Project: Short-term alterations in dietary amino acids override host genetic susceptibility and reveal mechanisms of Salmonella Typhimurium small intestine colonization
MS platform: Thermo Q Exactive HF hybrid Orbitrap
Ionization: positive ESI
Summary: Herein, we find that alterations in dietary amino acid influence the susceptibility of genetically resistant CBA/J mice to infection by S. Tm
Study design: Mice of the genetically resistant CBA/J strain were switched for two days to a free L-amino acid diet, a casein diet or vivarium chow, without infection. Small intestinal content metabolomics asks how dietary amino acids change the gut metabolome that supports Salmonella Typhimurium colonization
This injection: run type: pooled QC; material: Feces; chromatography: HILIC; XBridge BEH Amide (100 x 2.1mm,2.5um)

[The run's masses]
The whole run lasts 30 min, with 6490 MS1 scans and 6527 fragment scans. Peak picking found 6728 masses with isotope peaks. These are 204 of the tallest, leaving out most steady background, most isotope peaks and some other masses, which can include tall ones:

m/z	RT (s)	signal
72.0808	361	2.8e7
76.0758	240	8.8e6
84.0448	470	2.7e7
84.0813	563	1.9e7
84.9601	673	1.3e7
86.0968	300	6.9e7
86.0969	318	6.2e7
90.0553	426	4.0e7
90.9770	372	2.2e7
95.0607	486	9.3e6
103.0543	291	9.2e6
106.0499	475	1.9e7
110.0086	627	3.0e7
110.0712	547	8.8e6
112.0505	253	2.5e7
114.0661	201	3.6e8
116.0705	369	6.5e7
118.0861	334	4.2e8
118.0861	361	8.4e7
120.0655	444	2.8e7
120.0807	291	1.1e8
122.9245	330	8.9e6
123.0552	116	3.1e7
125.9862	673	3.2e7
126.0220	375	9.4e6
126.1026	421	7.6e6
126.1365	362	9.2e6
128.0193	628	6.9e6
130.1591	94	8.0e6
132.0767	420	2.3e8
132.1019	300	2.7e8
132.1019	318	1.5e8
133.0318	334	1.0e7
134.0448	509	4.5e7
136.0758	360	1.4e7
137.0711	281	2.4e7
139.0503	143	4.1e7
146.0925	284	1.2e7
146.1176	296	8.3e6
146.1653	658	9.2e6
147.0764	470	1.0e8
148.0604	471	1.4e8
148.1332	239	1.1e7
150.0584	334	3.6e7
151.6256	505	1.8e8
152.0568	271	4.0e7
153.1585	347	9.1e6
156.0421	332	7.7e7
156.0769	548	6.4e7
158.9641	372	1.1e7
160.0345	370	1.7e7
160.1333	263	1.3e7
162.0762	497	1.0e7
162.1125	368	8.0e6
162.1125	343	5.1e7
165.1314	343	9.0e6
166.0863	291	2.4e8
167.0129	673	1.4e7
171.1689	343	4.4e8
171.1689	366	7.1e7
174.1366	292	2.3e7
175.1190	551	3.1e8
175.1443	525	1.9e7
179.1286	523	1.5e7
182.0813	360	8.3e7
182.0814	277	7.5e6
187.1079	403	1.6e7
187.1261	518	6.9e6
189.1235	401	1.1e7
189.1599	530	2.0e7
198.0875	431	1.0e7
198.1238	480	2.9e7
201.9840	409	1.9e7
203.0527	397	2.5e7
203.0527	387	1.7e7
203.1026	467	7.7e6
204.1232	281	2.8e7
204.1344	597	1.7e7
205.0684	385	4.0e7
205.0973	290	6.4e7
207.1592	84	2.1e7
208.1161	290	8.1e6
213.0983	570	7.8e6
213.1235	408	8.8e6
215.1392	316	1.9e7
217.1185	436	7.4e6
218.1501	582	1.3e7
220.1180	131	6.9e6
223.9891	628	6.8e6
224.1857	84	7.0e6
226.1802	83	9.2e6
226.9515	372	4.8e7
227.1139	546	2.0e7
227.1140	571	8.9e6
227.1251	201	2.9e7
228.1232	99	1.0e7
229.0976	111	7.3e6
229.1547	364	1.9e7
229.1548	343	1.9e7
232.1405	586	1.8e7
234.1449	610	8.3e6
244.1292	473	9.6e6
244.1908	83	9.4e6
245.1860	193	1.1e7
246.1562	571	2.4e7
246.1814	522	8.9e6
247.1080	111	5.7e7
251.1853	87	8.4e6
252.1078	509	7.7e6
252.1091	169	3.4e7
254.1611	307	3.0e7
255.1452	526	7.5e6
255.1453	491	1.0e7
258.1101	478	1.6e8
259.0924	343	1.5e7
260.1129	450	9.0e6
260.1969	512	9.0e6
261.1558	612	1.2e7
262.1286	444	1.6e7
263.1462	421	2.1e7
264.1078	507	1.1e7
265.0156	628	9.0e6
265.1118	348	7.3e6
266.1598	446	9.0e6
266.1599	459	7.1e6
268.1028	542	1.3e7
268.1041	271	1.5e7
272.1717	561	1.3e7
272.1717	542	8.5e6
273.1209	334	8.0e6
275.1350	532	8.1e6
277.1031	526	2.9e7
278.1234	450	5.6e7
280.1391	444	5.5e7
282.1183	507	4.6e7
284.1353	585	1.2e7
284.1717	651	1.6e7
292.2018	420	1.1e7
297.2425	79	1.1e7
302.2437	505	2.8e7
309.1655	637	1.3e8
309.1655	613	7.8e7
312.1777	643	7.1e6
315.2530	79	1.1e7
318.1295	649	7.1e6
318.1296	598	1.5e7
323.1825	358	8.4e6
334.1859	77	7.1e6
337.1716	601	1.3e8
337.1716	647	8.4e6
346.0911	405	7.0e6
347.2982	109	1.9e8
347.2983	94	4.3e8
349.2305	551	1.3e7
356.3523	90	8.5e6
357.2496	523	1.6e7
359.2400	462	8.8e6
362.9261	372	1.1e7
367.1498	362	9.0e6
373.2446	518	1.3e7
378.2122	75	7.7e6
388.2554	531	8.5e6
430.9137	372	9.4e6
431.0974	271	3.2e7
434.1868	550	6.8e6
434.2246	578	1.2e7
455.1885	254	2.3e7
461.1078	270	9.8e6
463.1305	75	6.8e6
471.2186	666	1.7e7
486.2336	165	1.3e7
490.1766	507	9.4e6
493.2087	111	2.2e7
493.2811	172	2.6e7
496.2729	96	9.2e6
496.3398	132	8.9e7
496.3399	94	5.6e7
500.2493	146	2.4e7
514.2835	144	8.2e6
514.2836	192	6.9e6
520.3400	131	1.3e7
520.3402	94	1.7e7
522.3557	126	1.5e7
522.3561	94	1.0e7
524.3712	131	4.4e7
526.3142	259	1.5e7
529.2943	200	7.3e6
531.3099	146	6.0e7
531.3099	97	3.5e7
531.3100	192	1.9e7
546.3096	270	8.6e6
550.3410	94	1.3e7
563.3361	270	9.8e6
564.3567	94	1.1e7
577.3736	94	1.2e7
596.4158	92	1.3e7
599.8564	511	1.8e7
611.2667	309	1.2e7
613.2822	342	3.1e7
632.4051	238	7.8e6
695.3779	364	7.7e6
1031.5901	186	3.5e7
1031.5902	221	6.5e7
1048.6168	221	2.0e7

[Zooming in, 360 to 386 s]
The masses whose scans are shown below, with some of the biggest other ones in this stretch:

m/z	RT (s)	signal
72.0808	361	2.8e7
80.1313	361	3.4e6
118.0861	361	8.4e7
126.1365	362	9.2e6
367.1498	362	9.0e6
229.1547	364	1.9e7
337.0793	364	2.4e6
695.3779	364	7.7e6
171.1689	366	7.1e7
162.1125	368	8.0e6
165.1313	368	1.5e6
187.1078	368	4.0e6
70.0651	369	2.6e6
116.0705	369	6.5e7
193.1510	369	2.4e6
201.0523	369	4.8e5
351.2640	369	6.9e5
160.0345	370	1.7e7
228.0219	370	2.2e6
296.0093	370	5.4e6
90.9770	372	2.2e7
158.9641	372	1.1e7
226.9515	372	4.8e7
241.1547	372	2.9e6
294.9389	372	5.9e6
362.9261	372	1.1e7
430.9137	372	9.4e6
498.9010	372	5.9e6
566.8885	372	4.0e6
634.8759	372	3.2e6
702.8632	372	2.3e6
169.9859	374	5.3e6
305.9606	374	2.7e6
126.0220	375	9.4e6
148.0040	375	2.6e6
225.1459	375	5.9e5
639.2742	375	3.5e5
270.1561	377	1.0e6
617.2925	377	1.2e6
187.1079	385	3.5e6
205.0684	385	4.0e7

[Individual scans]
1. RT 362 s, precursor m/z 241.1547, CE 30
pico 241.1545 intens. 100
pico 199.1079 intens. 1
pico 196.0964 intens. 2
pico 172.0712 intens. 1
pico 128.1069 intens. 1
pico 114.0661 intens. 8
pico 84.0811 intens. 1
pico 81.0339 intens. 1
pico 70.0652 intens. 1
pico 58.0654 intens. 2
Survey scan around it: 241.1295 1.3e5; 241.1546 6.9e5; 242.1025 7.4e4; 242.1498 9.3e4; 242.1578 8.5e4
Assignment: Ion formula C12H21N2O3+; adduct and structure open. A better scan would help confirm this.
Peaks:
- 58.0654 = C3H8N+
- 70.0652 = C4H8N+
- 81.0339 = C5H5O+
- 84.0811 = C5H10N+
- 128.1069 = C7H14NO+
- 196.0964 = C10H14NO3+ loss of C2H7N
- 199.1079 = C9H15N2O3+ loss of C3H6
- 241.1545 = C12H21N2O3+ precursor

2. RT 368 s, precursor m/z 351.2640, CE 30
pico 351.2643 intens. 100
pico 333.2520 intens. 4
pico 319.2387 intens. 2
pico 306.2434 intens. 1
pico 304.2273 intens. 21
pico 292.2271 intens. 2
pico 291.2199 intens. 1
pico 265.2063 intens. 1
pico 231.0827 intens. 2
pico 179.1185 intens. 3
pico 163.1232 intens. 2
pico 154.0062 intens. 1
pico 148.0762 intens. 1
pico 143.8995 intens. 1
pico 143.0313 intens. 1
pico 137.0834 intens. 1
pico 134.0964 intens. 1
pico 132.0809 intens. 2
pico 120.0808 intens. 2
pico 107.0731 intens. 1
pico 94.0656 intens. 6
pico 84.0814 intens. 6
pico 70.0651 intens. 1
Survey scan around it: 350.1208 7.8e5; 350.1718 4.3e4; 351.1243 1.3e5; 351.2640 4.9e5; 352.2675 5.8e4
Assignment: Best ion formula, uncertain: C20H35N2O3+.
Peaks:
- 84.0814 = C5H10N+
- 94.0656 = C6H8N+
- 120.0808 = C8H10N+
- 132.0809 = C9H10N+
- 163.1232 = C10H15N2+
- 179.1185 = C10H15N2O+
- 292.2271 = C18H30NO2+ loss of C2H5NO
- 304.2273 = C19H30NO2+ loss of CH5NO
- 306.2434 = C19H32NO2+ loss of CH3NO
- 319.2387 = C19H31N2O2+ loss of CH4O
- 351.2643 = C20H35N2O3+ precursor

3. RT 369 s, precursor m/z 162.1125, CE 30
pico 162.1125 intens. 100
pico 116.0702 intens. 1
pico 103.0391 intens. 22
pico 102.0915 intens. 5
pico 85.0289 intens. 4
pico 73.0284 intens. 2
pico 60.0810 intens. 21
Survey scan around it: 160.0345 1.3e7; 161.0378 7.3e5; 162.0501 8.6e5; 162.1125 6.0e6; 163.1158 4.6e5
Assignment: Ion formula C7H16NO3+; adduct and structure open.
Peaks:
- 60.0810 = C3H10N+
- 73.0284 = C3H5O2+ loss of C4H11NO
- 85.0289 = C4H5O2+
- 102.0915 = C5H12NO+ loss of C2H4O2
- 103.0391 = C4H7O3+ loss of C3H9N
- 116.0702 = C5H10NO2+ loss of C2H6O
- 162.1125 = C7H16NO3+ precursor

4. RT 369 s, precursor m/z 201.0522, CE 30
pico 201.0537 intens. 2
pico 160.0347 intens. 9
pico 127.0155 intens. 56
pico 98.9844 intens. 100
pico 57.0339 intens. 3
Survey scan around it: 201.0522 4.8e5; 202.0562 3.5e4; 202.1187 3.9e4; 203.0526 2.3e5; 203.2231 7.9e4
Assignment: Ion C5H14O6P+, likely [M+H]+ of C5H13O6P; structure open.
Candidates for C5H13O6P [M+H]+, with the chance of each:
- 2,3-dihydroxypropyl ethyl hydrogen phosphate, CCOP(=O)(O)OCC(O)CO: 0.39
- 1,3-dihydroxypropan-2-yl ethyl hydrogen phosphate, CCOP(=O)(O)OC(CO)CO: 0.19
- not listed: 0.42
Peaks:
- 98.9844 = H4O4P+
- 127.0155 = C2H8O4P+ loss of C3H6O2
- 201.0537 = C5H14O6P+ precursor

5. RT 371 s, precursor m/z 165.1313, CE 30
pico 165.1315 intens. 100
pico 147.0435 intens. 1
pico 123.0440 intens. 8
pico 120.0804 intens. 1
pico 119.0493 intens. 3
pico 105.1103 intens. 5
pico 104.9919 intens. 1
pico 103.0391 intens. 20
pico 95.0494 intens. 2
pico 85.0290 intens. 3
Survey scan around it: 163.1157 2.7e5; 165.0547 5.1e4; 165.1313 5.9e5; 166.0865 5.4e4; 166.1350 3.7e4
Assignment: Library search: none. No formula scored well. Precursor loses C2H4O2 to 105.1103.

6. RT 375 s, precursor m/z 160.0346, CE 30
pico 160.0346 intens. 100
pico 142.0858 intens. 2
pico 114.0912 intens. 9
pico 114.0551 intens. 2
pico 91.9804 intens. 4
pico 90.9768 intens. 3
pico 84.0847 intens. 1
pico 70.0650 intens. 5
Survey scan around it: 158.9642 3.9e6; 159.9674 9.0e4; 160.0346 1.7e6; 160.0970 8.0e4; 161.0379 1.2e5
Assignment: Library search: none. No formula scored well.

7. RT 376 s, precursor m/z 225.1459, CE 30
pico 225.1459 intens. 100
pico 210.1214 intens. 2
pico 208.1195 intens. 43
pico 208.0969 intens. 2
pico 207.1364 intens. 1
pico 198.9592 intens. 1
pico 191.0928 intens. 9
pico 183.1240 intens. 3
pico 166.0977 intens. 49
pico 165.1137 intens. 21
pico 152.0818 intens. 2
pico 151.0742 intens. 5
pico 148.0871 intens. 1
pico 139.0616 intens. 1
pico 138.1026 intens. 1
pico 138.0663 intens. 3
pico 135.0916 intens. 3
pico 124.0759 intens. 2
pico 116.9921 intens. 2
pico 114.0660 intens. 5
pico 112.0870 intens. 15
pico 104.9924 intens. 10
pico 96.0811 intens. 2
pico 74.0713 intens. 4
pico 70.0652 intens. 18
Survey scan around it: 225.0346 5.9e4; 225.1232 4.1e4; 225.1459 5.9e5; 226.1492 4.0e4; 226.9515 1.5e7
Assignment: Ion C9H17N6O+, likely [M+H]+ of C9H16N6O; structure open.
Candidates for C9H16N6O [M+H]+, with the chance of each:
- 12,12-Dideoxydecarbamoylsaxitoxin, N=C1NC2C(CO)NC(=N)N3CCCC23N1: 0.10
- CC1NC(=N)N2CCC(O)C23NC(=N)NC13: 0.07
- CN1C(=N)NC(=O)C1=CCCCNC(=N)N (in silico): 0.05
- not listed: 0.78
Peaks:
- 70.0652 = C4H8N+
- 112.0870 = C5H10N3+
- 114.0660 = C4H8N3O+
- 138.0663 = C6H8N3O+ loss of C3H9N3
- 152.0818 = C7H10N3O+ loss of C2H7N3
- 165.1137 = C8H13N4+ loss of CH4N2O
- 166.0977 = C8H12N3O+ loss of CH5N3
- 183.1240 = C8H15N4O+ loss of CH2N2
- 208.1195 = C9H14N5O+ loss of NH3
- 225.1459 = C9H17N6O+ precursor

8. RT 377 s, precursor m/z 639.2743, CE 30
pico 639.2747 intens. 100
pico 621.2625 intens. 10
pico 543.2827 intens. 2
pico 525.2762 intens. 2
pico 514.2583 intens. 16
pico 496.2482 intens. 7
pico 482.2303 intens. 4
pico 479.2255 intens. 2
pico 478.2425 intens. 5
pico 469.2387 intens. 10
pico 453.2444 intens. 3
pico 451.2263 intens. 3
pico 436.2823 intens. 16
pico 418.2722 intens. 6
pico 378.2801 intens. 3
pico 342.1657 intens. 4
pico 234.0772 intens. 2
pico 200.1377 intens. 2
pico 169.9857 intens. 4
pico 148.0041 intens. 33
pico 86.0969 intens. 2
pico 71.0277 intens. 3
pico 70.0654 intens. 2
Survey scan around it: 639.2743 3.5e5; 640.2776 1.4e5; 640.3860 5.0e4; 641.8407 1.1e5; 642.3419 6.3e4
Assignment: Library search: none. No formula scored well. By mass alone: 86.0969 C5H12N+, 70.0654 C4H8N+.

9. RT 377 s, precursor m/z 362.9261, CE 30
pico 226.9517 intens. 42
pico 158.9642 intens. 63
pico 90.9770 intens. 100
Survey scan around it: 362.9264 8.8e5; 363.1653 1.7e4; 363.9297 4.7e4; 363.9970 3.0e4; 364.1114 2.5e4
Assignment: Reads as salt cluster ion.

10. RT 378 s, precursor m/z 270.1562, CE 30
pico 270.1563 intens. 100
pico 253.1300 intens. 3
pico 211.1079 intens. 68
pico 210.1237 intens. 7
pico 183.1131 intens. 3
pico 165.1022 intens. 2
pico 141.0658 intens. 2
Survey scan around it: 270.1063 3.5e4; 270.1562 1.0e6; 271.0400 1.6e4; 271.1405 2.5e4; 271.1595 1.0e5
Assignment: Ion C11H20N5O3+, likely [M+H]+ of C11H19N5O3; structure open. Class: Carboxylic acids and derivatives.
Peaks:
- 210.1237 = C10H16N3O2+ loss of CH4N2O
- 211.1079 = C10H15N2O3+ loss of CH5N3
- 253.1300 = C11H17N4O3+ loss of NH3
- 270.1563 = C11H20N5O3+ precursor

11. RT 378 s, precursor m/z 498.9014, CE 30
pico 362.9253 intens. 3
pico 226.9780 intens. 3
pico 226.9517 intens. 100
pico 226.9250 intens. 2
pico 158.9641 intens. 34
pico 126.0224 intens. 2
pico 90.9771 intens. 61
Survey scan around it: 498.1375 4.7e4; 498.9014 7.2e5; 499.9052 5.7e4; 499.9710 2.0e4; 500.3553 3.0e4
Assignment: Reads as salt cluster ion.

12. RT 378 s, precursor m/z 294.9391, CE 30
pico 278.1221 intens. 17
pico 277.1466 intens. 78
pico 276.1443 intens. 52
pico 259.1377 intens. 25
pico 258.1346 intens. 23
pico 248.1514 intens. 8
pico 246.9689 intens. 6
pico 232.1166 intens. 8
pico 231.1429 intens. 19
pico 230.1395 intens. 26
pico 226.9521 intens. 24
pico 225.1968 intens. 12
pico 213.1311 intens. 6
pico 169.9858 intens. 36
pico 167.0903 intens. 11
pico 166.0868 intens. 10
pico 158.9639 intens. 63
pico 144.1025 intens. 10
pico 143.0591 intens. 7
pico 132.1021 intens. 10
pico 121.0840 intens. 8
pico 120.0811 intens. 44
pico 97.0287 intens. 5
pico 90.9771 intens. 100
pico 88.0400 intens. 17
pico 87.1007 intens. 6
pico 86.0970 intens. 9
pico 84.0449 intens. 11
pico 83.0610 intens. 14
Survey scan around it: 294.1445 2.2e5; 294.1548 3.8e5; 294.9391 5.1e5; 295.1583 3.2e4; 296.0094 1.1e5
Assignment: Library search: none. No formula scored well. By mass alone: 84.0449 C4H6NO+.

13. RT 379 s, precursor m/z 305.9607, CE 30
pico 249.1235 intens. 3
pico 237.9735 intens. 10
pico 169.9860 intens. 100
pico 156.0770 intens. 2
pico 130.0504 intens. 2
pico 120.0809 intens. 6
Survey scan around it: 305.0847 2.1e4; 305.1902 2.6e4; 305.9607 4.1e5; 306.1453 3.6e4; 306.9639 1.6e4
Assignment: Reads as inorganic or metal-containing ion.

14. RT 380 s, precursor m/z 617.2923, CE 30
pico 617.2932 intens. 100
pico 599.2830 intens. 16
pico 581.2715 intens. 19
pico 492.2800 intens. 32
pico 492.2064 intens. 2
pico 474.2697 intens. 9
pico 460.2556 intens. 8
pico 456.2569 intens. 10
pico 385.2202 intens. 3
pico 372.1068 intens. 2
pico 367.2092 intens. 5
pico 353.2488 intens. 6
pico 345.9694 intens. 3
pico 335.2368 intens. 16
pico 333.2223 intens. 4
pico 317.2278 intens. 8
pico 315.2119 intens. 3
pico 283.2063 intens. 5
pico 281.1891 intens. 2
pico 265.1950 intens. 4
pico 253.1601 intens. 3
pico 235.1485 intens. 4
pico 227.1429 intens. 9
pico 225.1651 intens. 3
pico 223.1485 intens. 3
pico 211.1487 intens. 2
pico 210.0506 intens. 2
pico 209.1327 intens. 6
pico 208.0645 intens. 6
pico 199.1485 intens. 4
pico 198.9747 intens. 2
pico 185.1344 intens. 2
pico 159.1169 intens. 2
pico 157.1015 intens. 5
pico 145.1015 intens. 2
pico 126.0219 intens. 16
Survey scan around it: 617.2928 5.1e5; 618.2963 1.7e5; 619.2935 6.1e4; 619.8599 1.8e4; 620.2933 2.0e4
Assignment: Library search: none. No formula scored well. Precursor loses H2O to 599.2830, 2 H2O to 581.2715. By mass alone: 159.1169 C12H15+, 157.1015 C12H13+, 145.1015 C11H13+.

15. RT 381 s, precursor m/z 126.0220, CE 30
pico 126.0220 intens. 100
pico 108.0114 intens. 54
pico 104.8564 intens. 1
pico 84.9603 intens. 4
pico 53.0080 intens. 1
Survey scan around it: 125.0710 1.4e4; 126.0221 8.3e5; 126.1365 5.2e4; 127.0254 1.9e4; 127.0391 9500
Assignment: Ion formula C2H8NO3S+; adduct and structure open. Class: Organic sulfonic acids and derivatives. May be an in-source fragment.
Peaks:
- 108.0114 = C2H6NO2S+ loss of H2O
- 126.0220 = C2H8NO3S+ precursor

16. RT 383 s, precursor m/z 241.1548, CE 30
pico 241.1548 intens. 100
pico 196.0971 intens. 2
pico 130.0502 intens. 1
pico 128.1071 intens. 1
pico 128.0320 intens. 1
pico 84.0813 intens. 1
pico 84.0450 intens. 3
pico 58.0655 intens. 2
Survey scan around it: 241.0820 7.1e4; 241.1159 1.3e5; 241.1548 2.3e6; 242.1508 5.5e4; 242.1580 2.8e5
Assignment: Ion formula C12H21N2O3+; adduct and structure open.
Peaks:
- 58.0655 = C3H8N+
- 84.0450 = C4H6NO+
- 84.0813 = C5H10N+
- 128.1071 = C7H14NO+
- 130.0502 = C5H8NO3+
- 196.0971 = C10H14NO3+ loss of C2H7N
- 241.1548 = C12H21N2O3+ precursor

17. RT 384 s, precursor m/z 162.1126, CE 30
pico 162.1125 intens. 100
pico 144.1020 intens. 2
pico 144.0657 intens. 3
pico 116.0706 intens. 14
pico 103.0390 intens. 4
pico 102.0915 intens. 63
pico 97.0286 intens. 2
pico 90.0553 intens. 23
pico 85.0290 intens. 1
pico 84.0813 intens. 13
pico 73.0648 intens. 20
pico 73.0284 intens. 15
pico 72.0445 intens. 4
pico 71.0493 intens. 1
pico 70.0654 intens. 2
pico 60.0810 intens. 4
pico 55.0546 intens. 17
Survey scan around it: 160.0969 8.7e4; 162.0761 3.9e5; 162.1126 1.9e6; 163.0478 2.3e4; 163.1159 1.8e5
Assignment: Ion formula C7H16NO3+; adduct and structure open. Class: Carboxylic acids and derivatives.
Peaks:
- 55.0546 = C4H7+
- 60.0810 = C3H10N+
- 72.0445 = C3H6NO+ loss of C4H10O2
- 73.0284 = C3H5O2+ loss of C4H11NO
- 73.0648 = C4H9O+ loss of C3H7NO2
- 84.0813 = C5H10N+ loss of C2H6O3
- 90.0553 = C3H8NO2+ loss of C4H8O
- 102.0915 = C5H12NO+ loss of C2H4O2
- 103.0390 = C4H7O3+ loss of C3H9N
- 116.0706 = C5H10NO2+ loss of C2H6O
- 162.1125 = C7H16NO3+ precursor

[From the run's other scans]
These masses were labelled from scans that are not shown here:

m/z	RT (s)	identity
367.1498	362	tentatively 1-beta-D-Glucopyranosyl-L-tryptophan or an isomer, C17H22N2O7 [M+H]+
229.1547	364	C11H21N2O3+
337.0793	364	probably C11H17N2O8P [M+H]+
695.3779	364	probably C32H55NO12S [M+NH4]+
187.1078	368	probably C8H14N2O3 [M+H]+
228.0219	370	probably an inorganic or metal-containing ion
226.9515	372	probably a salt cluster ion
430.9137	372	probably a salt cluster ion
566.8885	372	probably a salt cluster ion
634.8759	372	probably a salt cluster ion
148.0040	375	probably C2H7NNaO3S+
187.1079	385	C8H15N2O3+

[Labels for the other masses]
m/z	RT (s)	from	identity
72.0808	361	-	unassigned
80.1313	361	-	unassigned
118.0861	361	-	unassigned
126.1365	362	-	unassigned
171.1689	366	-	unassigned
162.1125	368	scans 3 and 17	C7H16NO3+
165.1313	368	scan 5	unassigned
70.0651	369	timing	probably an in-source fragment of the molecule that gives 241.1547 (C12H21N2O3+)
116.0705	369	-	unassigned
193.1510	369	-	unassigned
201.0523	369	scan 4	probably C5H13O6P [M+H]+
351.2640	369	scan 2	tentatively C20H35N2O3+
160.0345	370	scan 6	unassigned
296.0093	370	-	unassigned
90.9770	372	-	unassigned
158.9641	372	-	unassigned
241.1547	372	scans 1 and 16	probably C12H21N2O3+
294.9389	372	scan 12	unassigned
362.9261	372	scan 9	probably a salt cluster ion
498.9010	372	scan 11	probably a salt cluster ion
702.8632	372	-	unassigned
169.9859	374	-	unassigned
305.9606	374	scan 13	probably an inorganic or metal-containing ion
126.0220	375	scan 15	C2H8NO3S+
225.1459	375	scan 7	probably C9H16N6O [M+H]+
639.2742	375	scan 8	unassigned
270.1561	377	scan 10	probably C11H19N5O3 [M+H]+
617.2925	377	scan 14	unassigned
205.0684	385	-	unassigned